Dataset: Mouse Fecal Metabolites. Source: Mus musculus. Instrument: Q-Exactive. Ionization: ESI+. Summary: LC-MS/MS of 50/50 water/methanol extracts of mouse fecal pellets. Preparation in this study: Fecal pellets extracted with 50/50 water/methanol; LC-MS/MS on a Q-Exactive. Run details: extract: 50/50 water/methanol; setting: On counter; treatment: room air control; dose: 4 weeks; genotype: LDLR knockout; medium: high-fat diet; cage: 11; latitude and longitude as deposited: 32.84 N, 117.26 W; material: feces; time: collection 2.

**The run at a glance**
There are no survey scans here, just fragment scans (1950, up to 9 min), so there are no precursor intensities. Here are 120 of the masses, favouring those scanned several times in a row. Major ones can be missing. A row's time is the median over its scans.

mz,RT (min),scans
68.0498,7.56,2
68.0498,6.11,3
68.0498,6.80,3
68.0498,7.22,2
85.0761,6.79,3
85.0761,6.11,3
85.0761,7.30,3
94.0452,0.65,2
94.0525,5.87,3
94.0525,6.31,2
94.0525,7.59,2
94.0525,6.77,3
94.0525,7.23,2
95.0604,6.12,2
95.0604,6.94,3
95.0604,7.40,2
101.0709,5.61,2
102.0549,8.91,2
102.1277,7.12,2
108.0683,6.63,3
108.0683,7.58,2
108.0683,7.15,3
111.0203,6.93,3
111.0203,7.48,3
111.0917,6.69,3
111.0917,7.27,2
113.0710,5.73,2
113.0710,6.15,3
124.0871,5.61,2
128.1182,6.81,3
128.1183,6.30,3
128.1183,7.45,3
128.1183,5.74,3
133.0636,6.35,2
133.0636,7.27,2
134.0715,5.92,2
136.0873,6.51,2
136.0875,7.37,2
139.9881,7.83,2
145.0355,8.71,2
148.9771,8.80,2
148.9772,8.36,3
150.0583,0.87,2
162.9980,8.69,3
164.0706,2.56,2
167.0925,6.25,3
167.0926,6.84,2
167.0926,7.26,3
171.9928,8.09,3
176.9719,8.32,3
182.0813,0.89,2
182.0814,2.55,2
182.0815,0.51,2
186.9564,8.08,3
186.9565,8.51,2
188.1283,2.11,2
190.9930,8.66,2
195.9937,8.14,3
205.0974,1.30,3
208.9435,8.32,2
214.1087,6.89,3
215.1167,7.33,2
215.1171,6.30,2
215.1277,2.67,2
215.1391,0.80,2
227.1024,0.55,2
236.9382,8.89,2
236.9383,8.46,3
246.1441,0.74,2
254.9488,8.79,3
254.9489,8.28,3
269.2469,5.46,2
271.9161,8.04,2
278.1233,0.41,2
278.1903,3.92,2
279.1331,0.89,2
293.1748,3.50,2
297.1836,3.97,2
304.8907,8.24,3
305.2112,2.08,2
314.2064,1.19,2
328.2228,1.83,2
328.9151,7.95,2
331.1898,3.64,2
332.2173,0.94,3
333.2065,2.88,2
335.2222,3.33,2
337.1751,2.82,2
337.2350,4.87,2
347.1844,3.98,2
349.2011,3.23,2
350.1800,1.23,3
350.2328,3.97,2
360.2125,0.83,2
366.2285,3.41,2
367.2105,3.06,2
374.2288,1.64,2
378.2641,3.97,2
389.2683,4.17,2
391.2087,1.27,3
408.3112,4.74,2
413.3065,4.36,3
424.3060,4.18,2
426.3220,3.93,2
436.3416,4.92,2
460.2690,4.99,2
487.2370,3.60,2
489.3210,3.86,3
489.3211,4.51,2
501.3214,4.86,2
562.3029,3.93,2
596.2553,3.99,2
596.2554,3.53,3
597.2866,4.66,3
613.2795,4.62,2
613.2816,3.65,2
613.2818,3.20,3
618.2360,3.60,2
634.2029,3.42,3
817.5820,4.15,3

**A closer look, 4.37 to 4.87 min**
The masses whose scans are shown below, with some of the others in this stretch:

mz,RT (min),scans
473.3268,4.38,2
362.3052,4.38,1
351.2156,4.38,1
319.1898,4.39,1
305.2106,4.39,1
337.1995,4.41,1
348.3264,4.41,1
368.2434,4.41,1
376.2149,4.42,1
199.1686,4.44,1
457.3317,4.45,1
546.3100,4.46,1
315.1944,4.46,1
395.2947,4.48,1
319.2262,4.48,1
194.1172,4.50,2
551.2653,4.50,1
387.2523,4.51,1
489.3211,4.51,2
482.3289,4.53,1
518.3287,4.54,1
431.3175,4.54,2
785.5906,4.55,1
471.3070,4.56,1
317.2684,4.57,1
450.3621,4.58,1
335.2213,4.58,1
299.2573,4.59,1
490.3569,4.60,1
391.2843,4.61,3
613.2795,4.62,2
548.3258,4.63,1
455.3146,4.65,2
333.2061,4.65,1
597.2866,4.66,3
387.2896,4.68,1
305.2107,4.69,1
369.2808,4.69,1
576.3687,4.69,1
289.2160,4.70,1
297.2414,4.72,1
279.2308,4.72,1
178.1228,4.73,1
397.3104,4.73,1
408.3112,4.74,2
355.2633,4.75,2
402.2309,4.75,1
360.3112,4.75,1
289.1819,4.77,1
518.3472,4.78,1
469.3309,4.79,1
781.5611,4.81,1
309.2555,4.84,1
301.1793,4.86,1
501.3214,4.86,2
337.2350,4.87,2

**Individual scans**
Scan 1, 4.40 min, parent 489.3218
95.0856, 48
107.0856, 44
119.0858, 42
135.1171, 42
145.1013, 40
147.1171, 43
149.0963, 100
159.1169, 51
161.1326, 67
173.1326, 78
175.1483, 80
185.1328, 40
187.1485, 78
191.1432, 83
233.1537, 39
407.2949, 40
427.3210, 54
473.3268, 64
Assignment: C29H45O6+; most likely C29H44O6 as [M+H]+. No structure assigned. Estimated probability 0.90.
Ranked candidates for C29H44O6 [M+H]+: CC1(C)CCC2(C(=O)O)CCC3=C(CCC4C3(C)CCC3C4(C)CC(O)C(O)C3(C)C(=O)O)C2C1 (15%); other (85%)
Assigned peaks: 427.3210 = C28H43O3+ (CH2O3 lost); 407.2949 = C28H39O2+; 233.1537 = C15H21O2+; 191.1432 = C13H19O+; 187.1485 = C14H19+; 185.1328 = C14H17+; 175.1483 = C13H19+; 173.1326 = C13H17+; 161.1326 = C12H17+; 159.1169 = C12H15+; 149.0963 = C10H13O+; 147.1171 = C11H15+; 145.1013 = C11H13+; 135.1171 = C10H15+; 119.0858 = C9H11+; 107.0856 = C8H11+; 95.0856 = C7H11+

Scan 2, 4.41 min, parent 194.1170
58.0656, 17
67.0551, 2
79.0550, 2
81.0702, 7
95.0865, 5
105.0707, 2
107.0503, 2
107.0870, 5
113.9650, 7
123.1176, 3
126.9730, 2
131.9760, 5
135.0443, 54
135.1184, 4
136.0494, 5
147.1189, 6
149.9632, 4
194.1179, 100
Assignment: The ion is C11H16NO2+. Estimated probability 1.00.
Assigned peaks: 194.1179 = precursor; 135.0443 = C8H7O2+ (C3H9N lost); 123.1176 = C9H15+ (C2HNO2 lost); 95.0865 = C7H11+ (C4H5NO2 lost); 81.0702 = C6H9+; 58.0656 = C3H8N+

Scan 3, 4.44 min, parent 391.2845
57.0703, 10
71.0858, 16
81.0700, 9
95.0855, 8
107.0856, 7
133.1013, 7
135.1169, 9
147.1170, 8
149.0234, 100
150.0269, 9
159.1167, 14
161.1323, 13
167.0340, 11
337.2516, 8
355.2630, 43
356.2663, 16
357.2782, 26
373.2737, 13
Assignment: The ion is C24H39O4+. Estimated probability 1.00. Likely class: Steroids and steroid derivatives.
Assigned peaks: 373.2737 = C24H37O3+ (H2O lost); 355.2630 = C24H35O2+ (2 H2O lost); 337.2516 = C24H33O+ (3 H2O lost); 167.0340 = C8H7O4+; 161.1323 = C12H17+; 159.1167 = C12H15+; 149.0234 = C8H5O3+; 147.1170 = C11H15+; 135.1169 = C10H15+; 133.1013 = C10H13+; 107.0856 = C8H11+; 95.0855 = C7H11+; 81.0700 = C6H9+; 71.0858 = C5H11+; 57.0703 = C4H9+

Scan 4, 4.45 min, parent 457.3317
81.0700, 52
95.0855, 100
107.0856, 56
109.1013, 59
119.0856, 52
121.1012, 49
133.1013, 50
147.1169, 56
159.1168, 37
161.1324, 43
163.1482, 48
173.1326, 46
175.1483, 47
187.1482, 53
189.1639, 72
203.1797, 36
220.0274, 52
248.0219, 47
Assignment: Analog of Betulonic acid (C=C(C)C1CCC2(C(=O)O)CCC3(C)C(CCC4C5(C)CCC(=O)C(C)(C)C5CCC43C)C12); mass difference +1.9793, +O -CH2. Formula C29H44O4, [M+H]+. The formula is firmer than the structure.
Assigned peaks: 203.1797 = C15H23+; 189.1639 = C14H21+; 187.1482 = C14H19+; 175.1483 = C13H19+; 173.1326 = C13H17+; 163.1482 = C12H19+; 161.1324 = C12H17+; 159.1168 = C12H15+; 147.1169 = C11H15+; 133.1013 = C10H13+; 121.1012 = C9H13+; 119.0856 = C9H11+; 109.1013 = C8H13+; 107.0856 = C8H11+; 95.0855 = C7H11+; 81.0700 = C6H9+

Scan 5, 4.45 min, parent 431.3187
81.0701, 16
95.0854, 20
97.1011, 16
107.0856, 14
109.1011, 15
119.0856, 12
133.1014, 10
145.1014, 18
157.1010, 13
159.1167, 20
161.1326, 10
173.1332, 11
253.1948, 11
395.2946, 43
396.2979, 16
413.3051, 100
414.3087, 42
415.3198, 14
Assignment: The ion is C27H43O4+. Estimated probability 1.00.
Assigned peaks: 413.3051 = C27H41O3+ (H2O lost); 395.2946 = C27H39O2+ (2 H2O lost); 253.1948 = C19H25+; 173.1332 = C13H17+; 161.1326 = C12H17+; 159.1167 = C12H15+; 157.1010 = C12H13+; 145.1014 = C11H13+; 133.1014 = C10H13+; 119.0856 = C9H11+; 109.1011 = C8H13+; 107.0856 = C8H11+; 97.1011 = C7H13+; 95.0854 = C7H11+; 81.0701 = C6H9+

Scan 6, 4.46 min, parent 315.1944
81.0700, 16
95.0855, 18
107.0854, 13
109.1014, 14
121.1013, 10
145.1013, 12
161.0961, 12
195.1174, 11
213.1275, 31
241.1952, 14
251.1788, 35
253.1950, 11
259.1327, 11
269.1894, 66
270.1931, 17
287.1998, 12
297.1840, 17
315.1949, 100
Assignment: Mass differences fit H2O to 297.1840, CH2O2 to 269.1894, CH2O2 + H2O to 251.1788, C2H2O3 to 241.1952. Fragments with one fitting formula: 145.1013 C11H13+, 121.1013 C9H13+, 109.1014 C8H13+, 107.0854 C8H11+, 95.0855 C7H11+, 81.0700 C6H9+.

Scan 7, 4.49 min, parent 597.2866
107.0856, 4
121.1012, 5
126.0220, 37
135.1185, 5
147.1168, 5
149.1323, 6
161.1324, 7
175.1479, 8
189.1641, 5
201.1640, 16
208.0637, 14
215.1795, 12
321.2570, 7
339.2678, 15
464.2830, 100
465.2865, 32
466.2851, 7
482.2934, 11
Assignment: [M+NH4]+ of C26H45NO9S2: Taurochenodeoxycholic acid 3-sulfate, CC(CCC(=O)NCCS(=O)(=O)O)C1CCC2C3C(O)CC4CC(OS(=O)(=O)O)CCC4(C)C3CCC12C, or an isomer much like it. Estimated probability 0.91.
Ranked candidates for C26H45NO9S2 [M+NH4]+: Taurochenodeoxycholic acid 3-sulfate, CC(CCC(=O)NCCS(=O)(=O)O)C1CCC2C3C(O)CC4CC(OS(=O)(=O)O)CCC4(C)C3CCC12C (38%); Taurochenodeoxycholic acid 7-sulfate, CC(CCC(=O)NCCS(=O)(=O)O)C1CCC2C3C(OS(=O)(=O)O)CC4CC(O)CCC4(C)C3CCC12C (12%); taurodeoxycholic acid 3-sulfate, CC(CCC(=O)NCCS(=O)(=O)O)C1CCC2C3CCC4CC(OS(=O)(=O)O)CCC4(C)C3CC(O)C12C (9%); other (41%)
Assigned peaks: 464.2830 = C22H42NO9+; 339.2678 = C24H35O+; 215.1795 = C16H23+; 208.0637 = C7H14NO4S+; 201.1640 = C15H21+; 189.1641 = C14H21+; 175.1479 = C13H19+; 161.1324 = C12H17+; 149.1323 = C11H17+; 147.1168 = C11H15+; 126.0220 = C2H8NO3S+; 121.1012 = C9H13+; 107.0856 = C8H11+

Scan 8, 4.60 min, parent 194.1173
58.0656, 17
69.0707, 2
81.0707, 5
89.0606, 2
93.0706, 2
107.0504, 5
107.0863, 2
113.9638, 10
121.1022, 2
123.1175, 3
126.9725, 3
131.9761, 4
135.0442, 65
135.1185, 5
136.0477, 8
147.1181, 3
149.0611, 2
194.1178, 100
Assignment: The ion is C11H16NO2+. Estimated probability 1.00.
Assigned peaks: 194.1178 = precursor; 135.0442 = C8H7O2+ (C3H9N lost); 123.1175 = C9H15+ (C2HNO2 lost); 81.0707 = C6H9+; 58.0656 = C3H8N+

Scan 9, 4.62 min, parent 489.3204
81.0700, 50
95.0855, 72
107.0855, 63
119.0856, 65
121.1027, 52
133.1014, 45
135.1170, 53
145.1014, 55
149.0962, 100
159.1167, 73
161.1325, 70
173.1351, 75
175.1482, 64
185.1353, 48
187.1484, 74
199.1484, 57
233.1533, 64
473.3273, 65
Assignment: C29H45O6+; most likely C29H44O6 as [M+H]+. No structure assigned. Estimated probability 0.82.
Ranked candidates for C29H44O6 [M+H]+: CC1(C)CCC2(C(=O)O)CCC3=C(CCC4C3(C)CCC3C4(C)CC(O)C(O)C3(C)C(=O)O)C2C1 (13%); other (87%)
Assigned peaks: 233.1533 = C15H21O2+; 199.1484 = C15H19+; 187.1484 = C14H19+; 175.1482 = C13H19+; 161.1325 = C12H17+; 159.1167 = C12H15+; 149.0962 = C10H13O+; 145.1014 = C11H13+; 135.1170 = C10H15+; 133.1014 = C10H13+; 119.0856 = C9H11+; 107.0855 = C8H11+; 95.0855 = C7H11+; 81.0700 = C6H9+

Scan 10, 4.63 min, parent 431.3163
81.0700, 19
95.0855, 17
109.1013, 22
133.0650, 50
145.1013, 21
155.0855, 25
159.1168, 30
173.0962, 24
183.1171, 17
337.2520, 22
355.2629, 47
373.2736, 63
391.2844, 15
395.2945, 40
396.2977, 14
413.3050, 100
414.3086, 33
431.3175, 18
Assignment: The ion is C27H43O4+. Estimated probability 0.99.
Assigned peaks: 431.3175 = precursor; 413.3050 = C27H41O3+ (H2O lost); 395.2945 = C27H39O2+ (2 H2O lost); 391.2844 = C24H39O4+ (C3H4 lost); 373.2736 = C24H37O3+ (C3H6O lost); 355.2629 = C24H35O2+ (C3H8O2 lost); 337.2520 = C24H33O+; 183.1171 = C14H15+; 173.0962 = C12H13O+; 159.1168 = C12H15+; 155.0855 = C12H11+; 145.1013 = C11H13+; 133.0650 = C9H9O+; 109.1013 = C8H13+; 95.0855 = C7H11+; 81.0700 = C6H9+

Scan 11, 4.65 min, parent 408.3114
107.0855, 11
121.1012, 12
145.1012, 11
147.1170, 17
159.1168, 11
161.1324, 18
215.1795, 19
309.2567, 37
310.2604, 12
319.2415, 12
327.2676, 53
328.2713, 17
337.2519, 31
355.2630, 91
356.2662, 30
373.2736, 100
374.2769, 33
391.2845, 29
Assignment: C24H38O4, [M+NH4]+: 12-Ketolithocholic acid or an isomer (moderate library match). CC(CCC(=O)O)C1CCC2C3CCC4CC(O)CCC4(C)C3CC(=O)C12C.
Assigned peaks: 391.2845 = C24H39O4+ (NH3 lost); 373.2736 = C24H37O3+ (H2O + NH3 lost); 355.2630 = C24H35O2+ (2 H2O + NH3 lost); 337.2519 = C24H33O+; 309.2567 = C23H33+; 215.1795 = C16H23+; 161.1324 = C12H17+; 159.1168 = C12H15+; 147.1170 = C11H15+; 145.1012 = C11H13+; 121.1012 = C9H13+; 107.0855 = C8H11+

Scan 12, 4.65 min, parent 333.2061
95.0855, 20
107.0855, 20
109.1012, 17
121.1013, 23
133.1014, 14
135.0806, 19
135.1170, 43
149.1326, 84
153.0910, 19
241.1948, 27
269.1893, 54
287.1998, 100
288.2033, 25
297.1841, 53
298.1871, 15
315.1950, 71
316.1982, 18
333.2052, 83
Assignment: C20H29O4+; most likely C20H28O4 as [M+H]+. No structure assigned. Estimated probability 0.92.
Ranked candidates for C20H28O4 [M+H]+: pinusolidic acid, C=C1CCC2C(C)(C(=O)O)CCCC2(C)C1CCC1=CCOC1=O (27%); CC1CCC2C3(C)CCCC2(OC3=O)C1(C)CCC1=CC(=O)OC1 (7%); other (66%)
Assigned peaks: 333.2052 = precursor; 315.1950 = C20H27O3+ (H2O lost); 297.1841 = C20H25O2+ (2 H2O lost); 287.1998 = C19H27O2+ (CH2O2 lost); 269.1893 = C19H25O+ (CH2O2 + H2O lost); 241.1948 = C18H25+ (C2H4O4 lost); 153.0910 = C9H13O2+; 149.1326 = C11H17+; 135.1170 = C10H15+; 135.0806 = C9H11O+; 133.1014 = C10H13+; 121.1013 = C9H13+; 109.1012 = C8H13+; 107.0855 = C8H11+; 95.0855 = C7H11+

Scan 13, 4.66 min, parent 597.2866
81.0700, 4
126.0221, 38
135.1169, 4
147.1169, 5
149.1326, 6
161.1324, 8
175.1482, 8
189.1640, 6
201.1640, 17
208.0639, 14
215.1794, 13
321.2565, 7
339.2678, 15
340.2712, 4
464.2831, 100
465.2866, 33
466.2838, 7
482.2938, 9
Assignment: [M+NH4]+ of C26H45NO9S2: Taurochenodeoxycholic acid 3-sulfate, CC(CCC(=O)NCCS(=O)(=O)O)C1CCC2C3C(O)CC4CC(OS(=O)(=O)O)CCC4(C)C3CCC12C, or an isomer much like it. Estimated probability 0.91.
Ranked candidates for C26H45NO9S2 [M+NH4]+: Taurochenodeoxycholic acid 3-sulfate, CC(CCC(=O)NCCS(=O)(=O)O)C1CCC2C3C(O)CC4CC(OS(=O)(=O)O)CCC4(C)C3CCC12C (38%); Taurochenodeoxycholic acid 7-sulfate, CC(CCC(=O)NCCS(=O)(=O)O)C1CCC2C3C(OS(=O)(=O)O)CC4CC(O)CCC4(C)C3CCC12C (12%); taurodeoxycholic acid 3-sulfate, CC(CCC(=O)NCCS(=O)(=O)O)C1CCC2C3CCC4CC(OS(=O)(=O)O)CCC4(C)C3CC(O)C12C (9%); other (41%)
Assigned peaks: 466.2838 = C22H44NO7S+; 464.2831 = C22H42NO9+; 339.2678 = C24H35O+; 215.1794 = C16H23+; 208.0639 = C7H14NO4S+; 201.1640 = C15H21+; 189.1640 = C14H21+; 175.1482 = C13H19+; 161.1324 = C12H17+; 149.1326 = C11H17+; 147.1169 = C11H15+; 135.1169 = C10H15+; 126.0221 = C2H8NO3S+

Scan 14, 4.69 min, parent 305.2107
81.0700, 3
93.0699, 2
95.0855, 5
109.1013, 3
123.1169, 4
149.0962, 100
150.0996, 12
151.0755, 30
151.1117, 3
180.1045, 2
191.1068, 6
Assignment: Level 3: related to the [M+H]+ ion of 5'-Carboxy-alpha-chromanol, Cc1c(C)c2c(c(C)c1O)CCC(C)(CCCC(C)C(=O)O)O2, with -O (-15.9949 Da). That gives C19H28O3 ([M+H]+). Likely change: one oxygen fewer (a deoxy form). The scaffold is a hypothesis.
Assigned peaks: 151.1117 = C10H15O+; 149.0962 = C10H13O+; 123.1169 = C9H15+; 109.1013 = C8H13+; 95.0855 = C7H11+; 93.0699 = C7H9+; 81.0700 = C6H9+

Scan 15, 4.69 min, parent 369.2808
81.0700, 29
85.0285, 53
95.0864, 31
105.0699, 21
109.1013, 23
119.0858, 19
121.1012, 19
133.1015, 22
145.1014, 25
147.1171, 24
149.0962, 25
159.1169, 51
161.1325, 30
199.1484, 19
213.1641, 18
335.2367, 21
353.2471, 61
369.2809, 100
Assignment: Tentative composition C25H37O2+. A better scan would help confirm this. Estimated probability 0.76.
Assigned peaks: 369.2809 = precursor; 353.2471 = C24H33O2+ (CH4 lost); 335.2367 = C24H31O+; 213.1641 = C16H21+; 199.1484 = C15H19+; 161.1325 = C12H17+; 159.1169 = C12H15+; 149.0962 = C10H13O+; 147.1171 = C11H15+; 145.1014 = C11H13+; 133.1015 = C10H13+; 121.1012 = C9H13+; 119.0858 = C9H11+; 109.1013 = C8H13+; 105.0699 = C8H9+; 95.0864 = C7H11+; 85.0285 = C4H5O2+; 81.0700 = C6H9+

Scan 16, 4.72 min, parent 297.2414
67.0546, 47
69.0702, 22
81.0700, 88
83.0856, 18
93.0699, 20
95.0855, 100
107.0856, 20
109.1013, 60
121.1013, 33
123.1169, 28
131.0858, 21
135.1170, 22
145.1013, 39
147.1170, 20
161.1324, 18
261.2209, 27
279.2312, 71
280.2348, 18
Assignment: The ion is C18H33O3+. Estimated probability 1.00.
Assigned peaks: 279.2312 = C18H31O2+ (H2O lost); 261.2209 = C18H29O+ (2 H2O lost); 161.1324 = C12H17+; 147.1170 = C11H15+; 145.1013 = C11H13+; 135.1170 = C10H15+; 131.0858 = C10H11+; 123.1169 = C9H15+; 121.1013 = C9H13+; 109.1013 = C8H13+; 107.0856 = C8H11+; 95.0855 = C7H11+; 93.0699 = C7H9+; 83.0856 = C6H11+; 81.0700 = C6H9+; 69.0702 = C5H9+; 67.0546 = C5H7+

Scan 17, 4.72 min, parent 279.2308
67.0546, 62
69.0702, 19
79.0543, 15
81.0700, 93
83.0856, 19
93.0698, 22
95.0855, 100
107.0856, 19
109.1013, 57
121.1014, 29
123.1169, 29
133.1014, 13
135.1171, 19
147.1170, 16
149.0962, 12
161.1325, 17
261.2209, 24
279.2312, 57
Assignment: The ion is C18H31O2+. Estimated probability 1.00.
Assigned peaks: 279.2312 = precursor; 261.2209 = C18H29O+ (H2O lost); 161.1325 = C12H17+; 149.0962 = C10H13O+; 147.1170 = C11H15+; 135.1171 = C10H15+; 133.1014 = C10H13+; 123.1169 = C9H15+; 121.1014 = C9H13+; 109.1013 = C8H13+; 107.0856 = C8H11+; 95.0855 = C7H11+; 93.0698 = C7H9+; 83.0856 = C6H11+; 81.0700 = C6H9+; 79.0543 = C6H7+; 69.0702 = C5H9+; 67.0546 = C5H7+

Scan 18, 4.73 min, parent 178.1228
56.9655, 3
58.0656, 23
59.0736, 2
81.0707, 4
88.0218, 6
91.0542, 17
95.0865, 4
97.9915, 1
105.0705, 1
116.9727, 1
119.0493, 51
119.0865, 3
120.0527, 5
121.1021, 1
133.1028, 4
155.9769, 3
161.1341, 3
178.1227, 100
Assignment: The ion is C11H16NO+. Estimated probability 1.00.
Ranked candidates for C11H16NO [M]+: (3-formylphenyl)methyl-trimethylazanium, C[N+](C)(C)Cc1cccc(C=O)c1 (28%); (2-formylphenyl)methyl-trimethylazanium, C[N+](C)(C)Cc1ccccc1C=O (27%); trimethyl(phenacyl)azanium, C[N+](C)(C)CC(=O)c1ccccc1 (16%); (4-formylphenyl)methyl-trimethylazanium, C[N+](C)(C)Cc1ccc(C=O)cc1 (4%); other (25%)
Assigned peaks: 178.1227 = precursor; 119.0865 = C9H11+ (C2H5NO lost); 119.0493 = C8H7O+ (C3H9N lost); 95.0865 = C7H11+ (C4H5NO lost); 91.0542 = C7H7+ (C4H9NO lost); 81.0707 = C6H9+ (C5H7NO lost); 58.0656 = C3H8N+

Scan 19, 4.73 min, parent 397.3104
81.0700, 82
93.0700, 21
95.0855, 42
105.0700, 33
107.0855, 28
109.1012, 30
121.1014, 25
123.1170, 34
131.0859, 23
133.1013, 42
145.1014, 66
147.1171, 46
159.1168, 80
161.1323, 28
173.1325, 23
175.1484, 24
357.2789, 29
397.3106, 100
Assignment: The ion is C27H41O2+. Estimated probability 1.00.
Ranked candidates: 3beta,7alpha-Dihydroxy-5-cholestenoate, CC(CCCC(C)C1CCC2C3C(O)C=C4CC(O)CCC4(C)C3CCC12C)C(=O)O as [M+H-2H2O]+ (22%); CC(CCCC(C)C1CCC2C3C=CC4=CC(O)CCC4(C)C3CCC12C)C(=O)O as [M+H-H2O]+ (4%); 3beta,4beta-dihydroxycholest-5-en-26-oate, CC(CCCC(C)C1CCC2C3CC=C4C(O)C(O)CCC4(C)C3CCC12C)C(=O)O as [M+H-2H2O]+ (4%); other (70%)
Assigned peaks: 397.3106 = precursor; 357.2789 = C24H37O2+ (C3H4 lost); 175.1484 = C13H19+; 173.1325 = C13H17+; 161.1323 = C12H17+; 159.1168 = C12H15+; 147.1171 = C11H15+; 145.1014 = C11H13+; 133.1013 = C10H13+; 131.0859 = C10H11+; 123.1170 = C9H15+; 121.1014 = C9H13+; 109.1012 = C8H13+; 107.0855 = C8H11+; 105.0700 = C8H9+; 95.0855 = C7H11+; 93.0700 = C7H9+; 81.0700 = C6H9+

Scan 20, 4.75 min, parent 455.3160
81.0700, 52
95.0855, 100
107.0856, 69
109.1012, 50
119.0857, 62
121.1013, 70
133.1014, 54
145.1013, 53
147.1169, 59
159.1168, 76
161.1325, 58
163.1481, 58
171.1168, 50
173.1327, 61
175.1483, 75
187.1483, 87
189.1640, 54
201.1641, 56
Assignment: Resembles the [M+H-H2O]+ spectrum of terpestacin (CC1=CCC2(C)C(=O)C(O)=C(C(C)CO)C2CC=C(C)C(O)CCC(C)=CCC1, m/z 385.2737); the precursor differs by +C4H6O. Ion formula C29H43O4+. The scaffold is a hypothesis.
Assigned peaks: 201.1641 = C15H21+; 189.1640 = C14H21+; 187.1483 = C14H19+; 173.1327 = C13H17+; 163.1481 = C12H19+; 161.1325 = C12H17+; 159.1168 = C12H15+; 147.1169 = C11H15+; 145.1013 = C11H13+; 133.1014 = C10H13+; 121.1013 = C9H13+; 119.0857 = C9H11+; 109.1012 = C8H13+; 107.0856 = C8H11+; 95.0855 = C7H11+; 81.0700 = C6H9+

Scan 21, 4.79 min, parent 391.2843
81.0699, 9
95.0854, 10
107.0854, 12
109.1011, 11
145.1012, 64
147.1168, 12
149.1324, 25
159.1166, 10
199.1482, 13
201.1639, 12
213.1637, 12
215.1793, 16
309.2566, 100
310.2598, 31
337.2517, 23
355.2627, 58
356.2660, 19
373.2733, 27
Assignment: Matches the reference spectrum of 12-Ketolithocholic acid. Formula C24H38O4, ion [M+H]+, structure CC(CCC(=O)O)C1CCC2C3CCC4CC(O)CCC4(C)C3CC(=O)C12C.
Assigned peaks: 373.2733 = C24H37O3+ (H2O lost); 355.2627 = C24H35O2+ (2 H2O lost); 337.2517 = C24H33O+ (3 H2O lost); 309.2566 = C23H33+; 215.1793 = C16H23+; 213.1637 = C16H21+; 201.1639 = C15H21+; 199.1482 = C15H19+; 159.1166 = C12H15+; 149.1324 = C11H17+; 147.1168 = C11H15+; 145.1012 = C11H13+; 109.1011 = C8H13+; 107.0854 = C8H11+; 95.0854 = C7H11+; 81.0699 = C6H9+

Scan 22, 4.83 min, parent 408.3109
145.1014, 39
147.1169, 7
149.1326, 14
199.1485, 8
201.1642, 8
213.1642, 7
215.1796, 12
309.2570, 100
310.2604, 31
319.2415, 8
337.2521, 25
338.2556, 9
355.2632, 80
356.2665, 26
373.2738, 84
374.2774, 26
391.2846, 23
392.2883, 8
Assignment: C24H38O4, [M+NH4]+: 12-Ketolithocholic acid or an isomer (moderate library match). CC(CCC(=O)O)C1CCC2C3CCC4CC(O)CCC4(C)C3CC(=O)C12C.
Assigned peaks: 391.2846 = C24H39O4+ (NH3 lost); 373.2738 = C24H37O3+ (H2O + NH3 lost); 355.2632 = C24H35O2+ (2 H2O + NH3 lost); 337.2521 = C24H33O+; 309.2570 = C23H33+; 215.1796 = C16H23+; 213.1642 = C16H21+; 201.1642 = C15H21+; 199.1485 = C15H19+; 149.1326 = C11H17+; 147.1169 = C11H15+; 145.1014 = C11H13+

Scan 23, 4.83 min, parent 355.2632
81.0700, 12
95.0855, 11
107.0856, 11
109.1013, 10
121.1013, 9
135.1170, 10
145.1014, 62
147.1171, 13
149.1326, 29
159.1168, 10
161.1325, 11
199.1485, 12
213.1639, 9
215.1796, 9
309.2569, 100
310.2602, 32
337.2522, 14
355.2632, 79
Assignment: Elutes with scan 11, and the two masses fit one molecule, C24H38O4, as [M+NH4]+ there and [M+H-2H2O]+ here. That would make the ion C24H35O2+.
Assigned peaks: 355.2632 = precursor; 337.2522 = C24H33O+ (H2O lost); 309.2569 = C23H33+ (CH2O2 lost); 215.1796 = C16H23+; 213.1639 = C16H21+; 199.1485 = C15H19+; 161.1325 = C12H17+; 159.1168 = C12H15+; 149.1326 = C11H17+; 147.1171 = C11H15+; 145.1014 = C11H13+; 135.1170 = C10H15+; 121.1013 = C9H13+; 109.1013 = C8H13+; 107.0856 = C8H11+; 95.0855 = C7H11+; 81.0700 = C6H9+

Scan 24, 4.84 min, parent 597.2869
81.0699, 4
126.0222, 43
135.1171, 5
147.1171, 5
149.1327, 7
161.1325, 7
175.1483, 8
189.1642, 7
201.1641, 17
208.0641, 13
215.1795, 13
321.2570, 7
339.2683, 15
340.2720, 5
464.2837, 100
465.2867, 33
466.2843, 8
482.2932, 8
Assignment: [M+NH4]+ of C26H45NO9S2: Taurochenodeoxycholic acid 3-sulfate, CC(CCC(=O)NCCS(=O)(=O)O)C1CCC2C3C(O)CC4CC(OS(=O)(=O)O)CCC4(C)C3CCC12C, or an isomer much like it. Estimated probability 0.91. Likely class: Steroids and steroid derivatives.
Ranked candidates for C26H45NO9S2 [M+NH4]+: Taurochenodeoxycholic acid 3-sulfate, CC(CCC(=O)NCCS(=O)(=O)O)C1CCC2C3C(O)CC4CC(OS(=O)(=O)O)CCC4(C)C3CCC12C (38%); Taurochenodeoxycholic acid 7-sulfate, CC(CCC(=O)NCCS(=O)(=O)O)C1CCC2C3C(OS(=O)(=O)O)CC4CC(O)CCC4(C)C3CCC12C (12%); taurodeoxycholic acid 3-sulfate, CC(CCC(=O)NCCS(=O)(=O)O)C1CCC2C3CCC4CC(OS(=O)(=O)O)CCC4(C)C3CC(O)C12C (9%); other (41%)
Assigned peaks: 466.2843 = C22H44NO7S+; 464.2837 = C22H42NO9+; 339.2683 = C24H35O+; 215.1795 = C16H23+; 208.0641 = C7H14NO4S+; 201.1641 = C15H21+; 189.1642 = C14H21+; 175.1483 = C13H19+; 161.1325 = C12H17+; 149.1327 = C11H17+; 147.1171 = C11H15+; 135.1171 = C10H15+; 126.0222 = C2H8NO3S+; 81.0699 = C6H9+

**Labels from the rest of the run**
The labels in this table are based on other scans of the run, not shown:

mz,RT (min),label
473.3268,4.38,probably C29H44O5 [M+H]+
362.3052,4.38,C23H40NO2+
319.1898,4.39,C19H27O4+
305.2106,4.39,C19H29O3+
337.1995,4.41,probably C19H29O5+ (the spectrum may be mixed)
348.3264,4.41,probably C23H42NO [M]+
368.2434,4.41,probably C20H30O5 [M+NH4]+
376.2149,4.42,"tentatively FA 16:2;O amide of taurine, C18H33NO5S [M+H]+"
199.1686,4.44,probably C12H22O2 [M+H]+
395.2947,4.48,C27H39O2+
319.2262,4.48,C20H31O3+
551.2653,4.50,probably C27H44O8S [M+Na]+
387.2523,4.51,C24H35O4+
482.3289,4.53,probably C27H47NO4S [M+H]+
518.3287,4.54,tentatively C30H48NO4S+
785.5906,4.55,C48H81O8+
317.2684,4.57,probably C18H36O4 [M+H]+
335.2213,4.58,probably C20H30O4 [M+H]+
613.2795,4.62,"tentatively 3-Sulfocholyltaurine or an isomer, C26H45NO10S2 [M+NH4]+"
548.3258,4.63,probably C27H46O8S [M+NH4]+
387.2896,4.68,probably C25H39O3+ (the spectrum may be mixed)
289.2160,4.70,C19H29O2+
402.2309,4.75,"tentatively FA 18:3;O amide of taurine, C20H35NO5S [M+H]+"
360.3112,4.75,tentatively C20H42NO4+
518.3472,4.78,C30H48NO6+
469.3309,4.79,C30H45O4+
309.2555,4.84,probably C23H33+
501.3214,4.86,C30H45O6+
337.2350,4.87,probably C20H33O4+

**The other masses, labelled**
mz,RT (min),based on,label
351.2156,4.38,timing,probably [M+H]+ of the molecule that gives 368.2434 (C20H30O5)
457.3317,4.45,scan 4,probably C29H44O4 [M+H]+
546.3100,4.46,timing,probably [M+NH4]+ of the molecule that gives 551.2653 (C27H44O8S)
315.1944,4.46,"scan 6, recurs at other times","no label (perhaps background, or a peak's tail)"
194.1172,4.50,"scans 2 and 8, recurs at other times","C11H16NO2+ (perhaps background, or a peak's tail)"
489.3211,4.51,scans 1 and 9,probably C29H44O6 [M+H]+
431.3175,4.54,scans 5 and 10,C27H43O4+
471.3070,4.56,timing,probably [M+H-H2O]+ of the molecule that gives 489.3211 (C29H44O6)
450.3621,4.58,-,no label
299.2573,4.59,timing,probably [M+H-H2O]+ of the molecule that gives 317.2684 (C18H36O4)
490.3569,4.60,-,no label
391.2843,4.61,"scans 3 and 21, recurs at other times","putatively 12-Ketolithocholic acid, C24H38O4 [M+H]+ (perhaps background, or a peak's tail)"
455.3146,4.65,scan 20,C29H43O4+
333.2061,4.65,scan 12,probably C20H28O4 [M+H]+
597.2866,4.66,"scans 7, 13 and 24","Taurochenodeoxycholic acid 3-sulfate or an isomer, C26H45NO9S2 [M+NH4]+"
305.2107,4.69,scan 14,probably C19H28O3 [M+H]+
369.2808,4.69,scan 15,tentatively C25H37O2+
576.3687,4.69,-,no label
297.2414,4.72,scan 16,C18H33O3+
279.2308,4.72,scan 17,C18H31O2+
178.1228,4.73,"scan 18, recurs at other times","C11H16NO+ (perhaps background, or a peak's tail)"
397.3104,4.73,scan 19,C27H41O2+
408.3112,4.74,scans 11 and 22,"tentatively 12-Ketolithocholic acid or an isomer, C24H38O4 [M+NH4]+"
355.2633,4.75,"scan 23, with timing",probably [M+H-2H2O]+ of the molecule that gives 408.3112 (tentatively 12-Ketolithocholic acid or an isomer)
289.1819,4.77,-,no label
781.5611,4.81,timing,probably [2M+H]+ of the molecule that gives 408.3112 (tentatively 12-Ketolithocholic acid or an isomer)
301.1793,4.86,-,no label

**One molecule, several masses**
- At 4.41 min, 2 masses probably come from one molecule, C20H30O5: 368.2434 [M+NH4]+ and 351.2156 [M+H]+.
- At 4.50 min, 2 masses probably come from one molecule, C27H44O8S: 551.2653 [M+Na]+ and 546.3100 [M+NH4]+.
- At 4.51 min, 2 masses probably come from one molecule, C29H44O6: 489.3211 [M+H]+ and 471.3070 [M+H-H2O]+.
- At 4.57 min, 2 masses probably come from one molecule, C18H36O4: 317.2684 [M+H]+ and 299.2573 [M+H-H2O]+.
- At 4.74 min, 3 masses probably come from one molecule, tentatively 12-Ketolithocholic acid or an isomer (C24H38O4): 408.3112 [M+NH4]+, 355.2633 [M+H-2H2O]+ and 781.5611 [2M+H]+.